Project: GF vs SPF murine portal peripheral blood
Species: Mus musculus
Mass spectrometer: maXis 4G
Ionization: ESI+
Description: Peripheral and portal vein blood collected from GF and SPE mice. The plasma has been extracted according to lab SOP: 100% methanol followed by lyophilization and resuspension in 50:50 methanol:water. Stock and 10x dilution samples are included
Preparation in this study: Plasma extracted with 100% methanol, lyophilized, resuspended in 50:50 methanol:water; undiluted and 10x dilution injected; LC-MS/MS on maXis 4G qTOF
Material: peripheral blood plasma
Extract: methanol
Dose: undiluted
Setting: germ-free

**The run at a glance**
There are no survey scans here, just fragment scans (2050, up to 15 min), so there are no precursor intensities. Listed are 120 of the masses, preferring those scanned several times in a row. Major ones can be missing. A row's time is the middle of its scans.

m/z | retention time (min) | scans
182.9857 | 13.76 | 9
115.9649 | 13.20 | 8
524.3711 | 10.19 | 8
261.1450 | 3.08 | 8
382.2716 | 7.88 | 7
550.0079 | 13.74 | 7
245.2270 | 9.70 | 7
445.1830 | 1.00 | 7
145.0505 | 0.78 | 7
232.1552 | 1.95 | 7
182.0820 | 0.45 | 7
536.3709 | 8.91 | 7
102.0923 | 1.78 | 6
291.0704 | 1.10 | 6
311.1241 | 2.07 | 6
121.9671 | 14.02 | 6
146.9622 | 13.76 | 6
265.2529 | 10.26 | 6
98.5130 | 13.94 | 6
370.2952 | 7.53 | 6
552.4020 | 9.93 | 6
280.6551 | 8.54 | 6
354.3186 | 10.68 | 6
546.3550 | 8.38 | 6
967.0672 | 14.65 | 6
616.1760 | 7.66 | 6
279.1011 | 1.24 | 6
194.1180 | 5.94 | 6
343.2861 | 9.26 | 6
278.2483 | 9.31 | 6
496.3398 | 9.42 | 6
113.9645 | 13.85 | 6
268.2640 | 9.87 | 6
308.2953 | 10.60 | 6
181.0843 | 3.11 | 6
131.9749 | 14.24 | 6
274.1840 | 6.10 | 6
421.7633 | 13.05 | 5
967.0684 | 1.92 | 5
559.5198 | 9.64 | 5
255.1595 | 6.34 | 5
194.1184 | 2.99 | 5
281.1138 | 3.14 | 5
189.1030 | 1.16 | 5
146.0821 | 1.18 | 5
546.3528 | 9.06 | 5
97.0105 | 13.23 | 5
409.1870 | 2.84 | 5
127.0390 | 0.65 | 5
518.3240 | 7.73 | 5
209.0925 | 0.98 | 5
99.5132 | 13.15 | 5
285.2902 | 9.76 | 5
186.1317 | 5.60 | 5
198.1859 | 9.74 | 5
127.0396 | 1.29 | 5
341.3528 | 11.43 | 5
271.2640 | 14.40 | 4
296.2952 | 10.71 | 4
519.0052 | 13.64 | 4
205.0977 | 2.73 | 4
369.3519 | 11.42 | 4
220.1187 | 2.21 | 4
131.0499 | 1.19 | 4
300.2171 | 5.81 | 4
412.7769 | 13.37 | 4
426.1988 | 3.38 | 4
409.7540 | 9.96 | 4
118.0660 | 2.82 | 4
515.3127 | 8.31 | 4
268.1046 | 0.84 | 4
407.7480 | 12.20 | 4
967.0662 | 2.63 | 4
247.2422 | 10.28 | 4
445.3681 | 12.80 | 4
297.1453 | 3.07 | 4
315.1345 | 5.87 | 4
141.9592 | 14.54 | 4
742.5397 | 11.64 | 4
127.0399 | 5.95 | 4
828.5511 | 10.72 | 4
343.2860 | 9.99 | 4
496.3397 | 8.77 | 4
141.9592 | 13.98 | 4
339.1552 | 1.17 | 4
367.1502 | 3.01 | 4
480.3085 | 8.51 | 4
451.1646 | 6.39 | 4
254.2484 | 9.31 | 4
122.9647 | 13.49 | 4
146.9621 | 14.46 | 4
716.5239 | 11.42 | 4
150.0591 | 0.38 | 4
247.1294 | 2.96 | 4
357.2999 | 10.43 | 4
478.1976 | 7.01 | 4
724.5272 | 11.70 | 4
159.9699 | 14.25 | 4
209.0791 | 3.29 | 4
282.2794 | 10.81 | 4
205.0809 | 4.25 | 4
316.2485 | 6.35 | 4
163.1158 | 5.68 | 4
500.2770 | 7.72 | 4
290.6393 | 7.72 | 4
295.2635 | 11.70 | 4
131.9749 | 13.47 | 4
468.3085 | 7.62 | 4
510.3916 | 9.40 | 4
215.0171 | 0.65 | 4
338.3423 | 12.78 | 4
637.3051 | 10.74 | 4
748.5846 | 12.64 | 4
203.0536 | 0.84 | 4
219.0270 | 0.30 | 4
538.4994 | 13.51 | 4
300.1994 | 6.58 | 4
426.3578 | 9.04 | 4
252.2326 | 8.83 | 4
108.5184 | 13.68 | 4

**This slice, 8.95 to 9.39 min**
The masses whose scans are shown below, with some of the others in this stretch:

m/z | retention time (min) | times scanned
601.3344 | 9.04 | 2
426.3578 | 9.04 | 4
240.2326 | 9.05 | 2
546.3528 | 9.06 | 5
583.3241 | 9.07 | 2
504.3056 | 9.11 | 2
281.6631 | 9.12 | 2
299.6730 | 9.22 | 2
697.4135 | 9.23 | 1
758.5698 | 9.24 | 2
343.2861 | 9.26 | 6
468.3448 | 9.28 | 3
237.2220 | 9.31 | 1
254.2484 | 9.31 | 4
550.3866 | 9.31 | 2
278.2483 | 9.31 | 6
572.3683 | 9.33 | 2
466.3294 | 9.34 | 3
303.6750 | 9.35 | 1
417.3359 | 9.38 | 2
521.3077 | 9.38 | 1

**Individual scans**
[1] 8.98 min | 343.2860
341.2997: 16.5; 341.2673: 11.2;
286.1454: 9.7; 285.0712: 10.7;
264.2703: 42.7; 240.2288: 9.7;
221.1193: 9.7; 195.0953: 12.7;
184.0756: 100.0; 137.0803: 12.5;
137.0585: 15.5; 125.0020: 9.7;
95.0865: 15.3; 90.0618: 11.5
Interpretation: Low-mass fragments fit 95.0865 C7H11+. No formula scored well. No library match.

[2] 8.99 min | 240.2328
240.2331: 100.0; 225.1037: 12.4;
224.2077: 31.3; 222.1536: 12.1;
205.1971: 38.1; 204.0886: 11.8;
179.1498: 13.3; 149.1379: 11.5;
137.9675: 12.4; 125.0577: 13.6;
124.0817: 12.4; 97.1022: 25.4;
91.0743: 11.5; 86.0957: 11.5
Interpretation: Best ion formula, uncertain: C15H30NO+.

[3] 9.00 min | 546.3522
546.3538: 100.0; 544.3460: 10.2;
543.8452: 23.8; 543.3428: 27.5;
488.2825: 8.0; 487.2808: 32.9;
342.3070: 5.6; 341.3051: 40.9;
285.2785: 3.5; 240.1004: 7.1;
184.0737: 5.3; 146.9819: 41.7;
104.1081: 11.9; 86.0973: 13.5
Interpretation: Probably LPC 18:0, C26H54NO7P, as [M+Na]+.

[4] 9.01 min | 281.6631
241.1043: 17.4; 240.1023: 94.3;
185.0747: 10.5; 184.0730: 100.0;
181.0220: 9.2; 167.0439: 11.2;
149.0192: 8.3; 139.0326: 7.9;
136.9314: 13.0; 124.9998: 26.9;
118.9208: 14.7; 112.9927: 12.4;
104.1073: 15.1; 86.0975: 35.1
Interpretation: No formula scored well. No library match.

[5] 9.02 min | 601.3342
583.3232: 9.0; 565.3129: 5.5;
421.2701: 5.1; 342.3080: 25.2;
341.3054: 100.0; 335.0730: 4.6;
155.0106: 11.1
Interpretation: Probably LPI 18:0, C27H53O12P, as [M+H]+. Estimated probability 0.79.
Peak assignments: 341.3054 C21H41O3+; 155.0106 C3H8O5P+

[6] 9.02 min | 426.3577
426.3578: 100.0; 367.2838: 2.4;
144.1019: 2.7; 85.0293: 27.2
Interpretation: Ion formula C25H48NO4+; adduct and structure open. A better scan would help confirm this. Estimated probability 0.98.
Peak assignments: 426.3578 C25H48NO4+ (precursor); 144.1019 C7H14NO2+; 85.0293 C4H5O2+

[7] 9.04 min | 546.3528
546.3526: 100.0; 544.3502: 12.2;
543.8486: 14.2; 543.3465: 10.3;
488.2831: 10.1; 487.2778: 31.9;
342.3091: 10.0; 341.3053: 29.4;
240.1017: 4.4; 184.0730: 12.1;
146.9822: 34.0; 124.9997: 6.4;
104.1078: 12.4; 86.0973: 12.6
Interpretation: Low-mass fragments fit 104.1078 C5H14NO+, 86.0973 C5H12N+. Possible markers: 104.1078 (choline). No formula scored well. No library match.

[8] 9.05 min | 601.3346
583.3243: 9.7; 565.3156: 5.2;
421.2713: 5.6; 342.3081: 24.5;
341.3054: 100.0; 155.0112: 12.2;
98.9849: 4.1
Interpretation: Probably LPI 18:0, C27H53O12P, as [M+H]+. Estimated probability 0.79.
Peak assignments: 565.3156 C27H50O10P+ (loss of 2 H2O); 341.3054 C21H41O3+; 155.0112 C3H8O5P+; 98.9849 H4O4P+

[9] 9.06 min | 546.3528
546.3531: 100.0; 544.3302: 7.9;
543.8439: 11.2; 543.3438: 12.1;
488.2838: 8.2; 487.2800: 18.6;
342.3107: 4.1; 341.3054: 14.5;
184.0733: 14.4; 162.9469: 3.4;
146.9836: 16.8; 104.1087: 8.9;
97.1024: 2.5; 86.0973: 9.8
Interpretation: Probably LPC 18:0, C26H54NO7P, as [M+Na]+. Estimated probability 0.75.
Peak assignments: 546.3531 C26H54NNaO7P+ (precursor); 487.2800 C23H45NaO7P+ (loss of C3H9N); 341.3054 C21H41O3+; 146.9836 C2H5NaO4P+; 97.1024 C7H13+; 86.0973 C5H12N+

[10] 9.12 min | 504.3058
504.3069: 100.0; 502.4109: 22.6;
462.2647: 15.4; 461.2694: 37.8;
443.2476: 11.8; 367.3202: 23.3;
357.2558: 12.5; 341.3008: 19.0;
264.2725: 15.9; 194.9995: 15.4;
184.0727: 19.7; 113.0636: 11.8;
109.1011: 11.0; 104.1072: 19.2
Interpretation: Ion formula C23H48NNaO7P+; adduct and structure open. A better scan would help confirm this.

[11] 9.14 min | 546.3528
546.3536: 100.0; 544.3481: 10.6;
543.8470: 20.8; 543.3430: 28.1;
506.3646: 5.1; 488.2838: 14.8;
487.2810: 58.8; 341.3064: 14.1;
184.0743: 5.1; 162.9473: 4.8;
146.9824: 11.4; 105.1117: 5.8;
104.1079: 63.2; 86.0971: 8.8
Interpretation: A weak lead: LPC 18:0, C26H54NO7P, [M+Na]+. Estimated probability 0.54.
Peak assignments: 546.3536 C26H54NNaO7P+ (precursor); 506.3646 C26H53NO6P+ (loss of HNaO); 487.2810 C23H45NaO7P+ (loss of C3H9N); 341.3064 C21H41O3+; 146.9824 C2H5NaO4P+; 104.1079 C5H14NO+; 86.0971 C5H12N+

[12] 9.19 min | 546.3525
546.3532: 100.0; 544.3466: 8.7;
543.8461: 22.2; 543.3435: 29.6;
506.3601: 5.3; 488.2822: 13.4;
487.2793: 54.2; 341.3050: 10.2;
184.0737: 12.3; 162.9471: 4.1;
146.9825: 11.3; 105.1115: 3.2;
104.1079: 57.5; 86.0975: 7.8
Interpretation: A weak lead: LPC 18:0, C26H54NO7P, [M+Na]+.

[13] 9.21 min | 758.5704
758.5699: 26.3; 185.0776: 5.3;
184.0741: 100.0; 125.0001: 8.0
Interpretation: A weak lead: PC 34:2, C42H80NO8P, [M+H]+. Estimated probability 0.54.
Peak assignments: 758.5699 C42H81NO8P+ (precursor); 184.0741 C5H15NO4P+; 125.0001 C2H6O4P+

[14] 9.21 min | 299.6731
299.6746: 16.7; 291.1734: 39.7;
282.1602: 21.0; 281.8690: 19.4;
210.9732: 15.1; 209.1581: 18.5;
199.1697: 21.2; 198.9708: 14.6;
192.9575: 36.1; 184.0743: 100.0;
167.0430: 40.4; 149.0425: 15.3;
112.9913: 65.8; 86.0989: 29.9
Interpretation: No formula scored well. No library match.

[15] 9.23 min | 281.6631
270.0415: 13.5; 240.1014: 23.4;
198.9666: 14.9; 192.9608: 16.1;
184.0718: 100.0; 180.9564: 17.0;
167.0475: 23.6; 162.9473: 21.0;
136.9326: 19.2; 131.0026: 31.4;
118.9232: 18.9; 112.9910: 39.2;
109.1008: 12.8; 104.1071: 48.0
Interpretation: No formula scored well. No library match.

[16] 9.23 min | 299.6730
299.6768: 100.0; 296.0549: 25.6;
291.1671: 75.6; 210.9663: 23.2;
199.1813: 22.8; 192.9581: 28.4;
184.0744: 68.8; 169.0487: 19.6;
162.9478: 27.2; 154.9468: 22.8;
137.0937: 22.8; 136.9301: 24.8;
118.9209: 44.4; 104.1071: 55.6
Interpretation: No formula scored well. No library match.

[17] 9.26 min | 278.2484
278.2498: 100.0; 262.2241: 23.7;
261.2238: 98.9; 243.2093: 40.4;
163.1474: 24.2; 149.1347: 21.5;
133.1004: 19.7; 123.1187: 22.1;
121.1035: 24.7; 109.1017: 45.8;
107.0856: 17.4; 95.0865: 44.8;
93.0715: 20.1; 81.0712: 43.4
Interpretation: Best ion formula, uncertain: C18H32NO+. A better scan would help confirm this. Estimated probability 0.90.
Peak assignments: 278.2498 C18H32NO+ (precursor); 261.2238 C18H29O+ (loss of NH3); 109.1017 C8H13+; 107.0856 C8H11+; 95.0865 C7H11+; 81.0712 C6H9+

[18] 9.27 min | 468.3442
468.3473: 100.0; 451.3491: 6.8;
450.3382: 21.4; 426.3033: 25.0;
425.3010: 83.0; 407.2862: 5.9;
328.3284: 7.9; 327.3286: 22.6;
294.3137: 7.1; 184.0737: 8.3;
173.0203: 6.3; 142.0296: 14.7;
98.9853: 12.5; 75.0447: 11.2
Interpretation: Ion formula C23H51NO6P+; adduct and structure open. A better scan would help confirm this.

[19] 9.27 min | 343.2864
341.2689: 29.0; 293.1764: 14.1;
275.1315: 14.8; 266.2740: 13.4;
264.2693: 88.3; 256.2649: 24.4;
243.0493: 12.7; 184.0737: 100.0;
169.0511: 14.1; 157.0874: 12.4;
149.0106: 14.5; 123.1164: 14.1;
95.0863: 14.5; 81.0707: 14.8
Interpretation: Low-mass fragments fit 157.0874 C8H13O3+, 95.0863 C7H11+, 81.0707 C6H9+. No formula scored well. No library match.

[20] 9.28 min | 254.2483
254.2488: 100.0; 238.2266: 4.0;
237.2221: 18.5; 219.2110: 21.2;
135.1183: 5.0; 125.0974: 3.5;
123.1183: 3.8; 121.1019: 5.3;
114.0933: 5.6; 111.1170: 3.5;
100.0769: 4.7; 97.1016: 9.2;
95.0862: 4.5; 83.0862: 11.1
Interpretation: Likely formula C16H31NO ([M+H]+, ion C16H32NO+). Estimated probability 0.86.
Peak assignments: 254.2488 C16H32NO+ (precursor); 237.2221 C16H29O+ (loss of NH3); 219.2110 C16H27+ (loss of H2O + NH3); 135.1183 C10H15+; 125.0974 C8H13O+; 123.1183 C9H15+; 121.1019 C9H13+; 111.1170 C8H15+; 100.0769 C5H10NO+; 97.1016 C7H13+; 95.0862 C7H11+; 83.0862 C6H11+

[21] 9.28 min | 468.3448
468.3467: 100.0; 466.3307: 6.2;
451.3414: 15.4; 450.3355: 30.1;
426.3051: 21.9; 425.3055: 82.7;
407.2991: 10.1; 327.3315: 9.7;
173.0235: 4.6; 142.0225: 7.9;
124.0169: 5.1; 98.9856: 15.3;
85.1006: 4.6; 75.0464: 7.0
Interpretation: Probably LPE O-18:0, C23H50NO6P, as [M+H]+. A better scan would help confirm this. Estimated probability 0.72.
Peak assignments: 468.3467 C23H51NO6P+ (precursor); 450.3355 C23H49NO5P+ (loss of H2O); 425.3055 C21H46O6P+ (loss of C2H5N); 124.0169 C2H7NO3P+; 98.9856 H4O4P+

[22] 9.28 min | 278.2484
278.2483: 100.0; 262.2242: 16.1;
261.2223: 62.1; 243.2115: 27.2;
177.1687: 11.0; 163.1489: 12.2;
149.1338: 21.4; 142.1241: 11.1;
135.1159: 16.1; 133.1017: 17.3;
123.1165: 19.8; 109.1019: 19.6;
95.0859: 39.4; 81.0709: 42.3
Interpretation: Probably FA 18:3 amide, C18H31NO, as [M+H]+. Estimated probability 0.76.
Peak assignments: 278.2483 C18H32NO+ (precursor); 261.2223 C18H29O+ (loss of NH3); 243.2115 C18H27+ (loss of H2O + NH3); 163.1489 C12H19+; 149.1338 C11H17+; 142.1241 C8H16NO+; 133.1017 C10H13+; 123.1165 C9H15+; 109.1019 C8H13+; 95.0859 C7H11+; 81.0709 C6H9+

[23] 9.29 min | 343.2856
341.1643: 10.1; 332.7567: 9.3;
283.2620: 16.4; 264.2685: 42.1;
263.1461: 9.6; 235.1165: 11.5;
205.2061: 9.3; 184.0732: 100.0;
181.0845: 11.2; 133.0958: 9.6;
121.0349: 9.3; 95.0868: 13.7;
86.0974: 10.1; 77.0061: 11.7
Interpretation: Low-mass fragments fit 95.0868 C7H11+, 86.0974 C5H12N+. No formula scored well. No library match.

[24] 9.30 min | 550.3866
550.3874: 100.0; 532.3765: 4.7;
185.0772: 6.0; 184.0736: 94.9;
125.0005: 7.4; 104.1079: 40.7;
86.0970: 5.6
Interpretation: LPC 20:1, C28H56NO7P, [M+H]+; lysophosphatidylcholine by its class-specific fragments.
Peak assignments: 550.3874 C28H57NO7P+ (precursor); 184.0736 C5H15NO4P+; 125.0005 C2H6O4P+; 104.1079 C5H14NO+; 86.0970 C5H12N+

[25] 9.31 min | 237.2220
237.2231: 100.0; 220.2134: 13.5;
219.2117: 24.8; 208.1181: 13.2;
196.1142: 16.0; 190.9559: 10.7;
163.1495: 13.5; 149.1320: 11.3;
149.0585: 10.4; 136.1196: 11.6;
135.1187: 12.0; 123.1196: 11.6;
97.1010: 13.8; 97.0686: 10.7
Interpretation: Appears at about the same time as scan 20, and the two masses fit one molecule, C16H31NO, as [M+H]+ there and [M+H-NH3]+ here. That would make the ion C16H29O+.

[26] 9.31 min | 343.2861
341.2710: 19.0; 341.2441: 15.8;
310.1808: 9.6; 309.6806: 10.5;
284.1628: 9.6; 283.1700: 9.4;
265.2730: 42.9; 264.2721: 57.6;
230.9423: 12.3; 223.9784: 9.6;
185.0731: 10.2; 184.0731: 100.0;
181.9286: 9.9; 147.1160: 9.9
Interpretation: No formula scored well. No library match.

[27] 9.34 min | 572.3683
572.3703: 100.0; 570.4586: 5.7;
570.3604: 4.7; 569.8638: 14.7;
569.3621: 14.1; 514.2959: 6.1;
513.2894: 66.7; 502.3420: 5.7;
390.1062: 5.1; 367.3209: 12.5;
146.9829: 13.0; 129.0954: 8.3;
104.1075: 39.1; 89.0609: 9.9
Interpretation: Comes out with scan 24, and together they fit one molecule, C28H56NO7P, as [M+H]+ there and [M+Na]+ here. That would make the ion C28H56NNaO7P+.

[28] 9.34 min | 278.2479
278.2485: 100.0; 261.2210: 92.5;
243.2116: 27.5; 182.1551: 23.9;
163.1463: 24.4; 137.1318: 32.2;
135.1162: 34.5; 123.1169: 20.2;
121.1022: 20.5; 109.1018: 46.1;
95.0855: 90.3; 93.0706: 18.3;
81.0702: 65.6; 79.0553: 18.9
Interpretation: Ion formula C18H32NO+; adduct and structure open. Estimated probability 0.96.
Peak assignments: 278.2485 C18H32NO+ (precursor); 243.2116 C18H27+ (loss of H2O + NH3); 182.1551 C11H20NO+ (loss of C7H12); 123.1169 C9H15+; 121.1022 C9H13+; 109.1018 C8H13+; 95.0855 C7H11+; 93.0706 C7H9+; 81.0702 C6H9+; 79.0553 C6H7+

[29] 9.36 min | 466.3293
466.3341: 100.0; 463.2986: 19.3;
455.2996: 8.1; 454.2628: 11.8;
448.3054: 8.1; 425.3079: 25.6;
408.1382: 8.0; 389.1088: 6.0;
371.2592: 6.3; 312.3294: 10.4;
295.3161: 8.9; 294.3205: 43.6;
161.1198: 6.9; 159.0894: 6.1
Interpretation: Best ion formula, uncertain: C23H49NO6P+.

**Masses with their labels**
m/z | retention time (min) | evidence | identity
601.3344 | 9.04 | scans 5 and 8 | likely LPI 18:0, C27H53O12P [M+H]+
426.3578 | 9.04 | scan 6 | probably C25H48NO4+
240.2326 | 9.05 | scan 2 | tentatively C15H30NO+
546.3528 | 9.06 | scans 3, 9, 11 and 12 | likely LPC 18:0, C26H54NO7P [M+Na]+
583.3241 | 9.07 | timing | probably [M+H-H2O]+ of the molecule that gives 601.3344 (likely LPI 18:0)
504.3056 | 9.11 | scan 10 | probably C23H48NNaO7P+
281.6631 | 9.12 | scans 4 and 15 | no label
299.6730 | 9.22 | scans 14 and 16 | no label
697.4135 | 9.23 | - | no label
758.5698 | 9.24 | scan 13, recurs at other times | tentatively PC 34:2, C42H80NO8P [M+H]+ (perhaps background, or a peak's tail)
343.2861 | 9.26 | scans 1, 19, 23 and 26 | no label
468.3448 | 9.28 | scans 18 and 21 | likely LPE O-18:0, C23H50NO6P [M+H]+
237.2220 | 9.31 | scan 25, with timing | probably [M+H-NH3]+ of the molecule that gives 254.2484 (C16H31NO)
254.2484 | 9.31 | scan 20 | probably C16H31NO [M+H]+
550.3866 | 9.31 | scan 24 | LPC 20:1, C28H56NO7P [M+H]+
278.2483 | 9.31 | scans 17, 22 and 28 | likely FA 18:3 amide, C18H31NO [M+H]+
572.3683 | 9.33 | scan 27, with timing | probably [M+Na]+ of the molecule that gives 550.3866 (LPC 20:1)
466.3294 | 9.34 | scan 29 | tentatively C23H49NO6P+
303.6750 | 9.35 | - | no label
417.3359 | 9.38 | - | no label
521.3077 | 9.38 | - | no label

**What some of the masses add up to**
- At 9.04 min, 2 masses probably come from one molecule, likely LPI 18:0 (C27H53O12P): 601.3344 [M+H]+ and 583.3241 [M+H-H2O]+.
- At 9.31 min, 2 masses probably come from one molecule, C16H31NO: 254.2484 [M+H]+ and 237.2220 [M+H-NH3]+.
- At 9.31 min, 2 masses probably come from one molecule, LPC 20:1 (C28H56NO7P): 550.3866 [M+H]+ and 572.3683 [M+Na]+.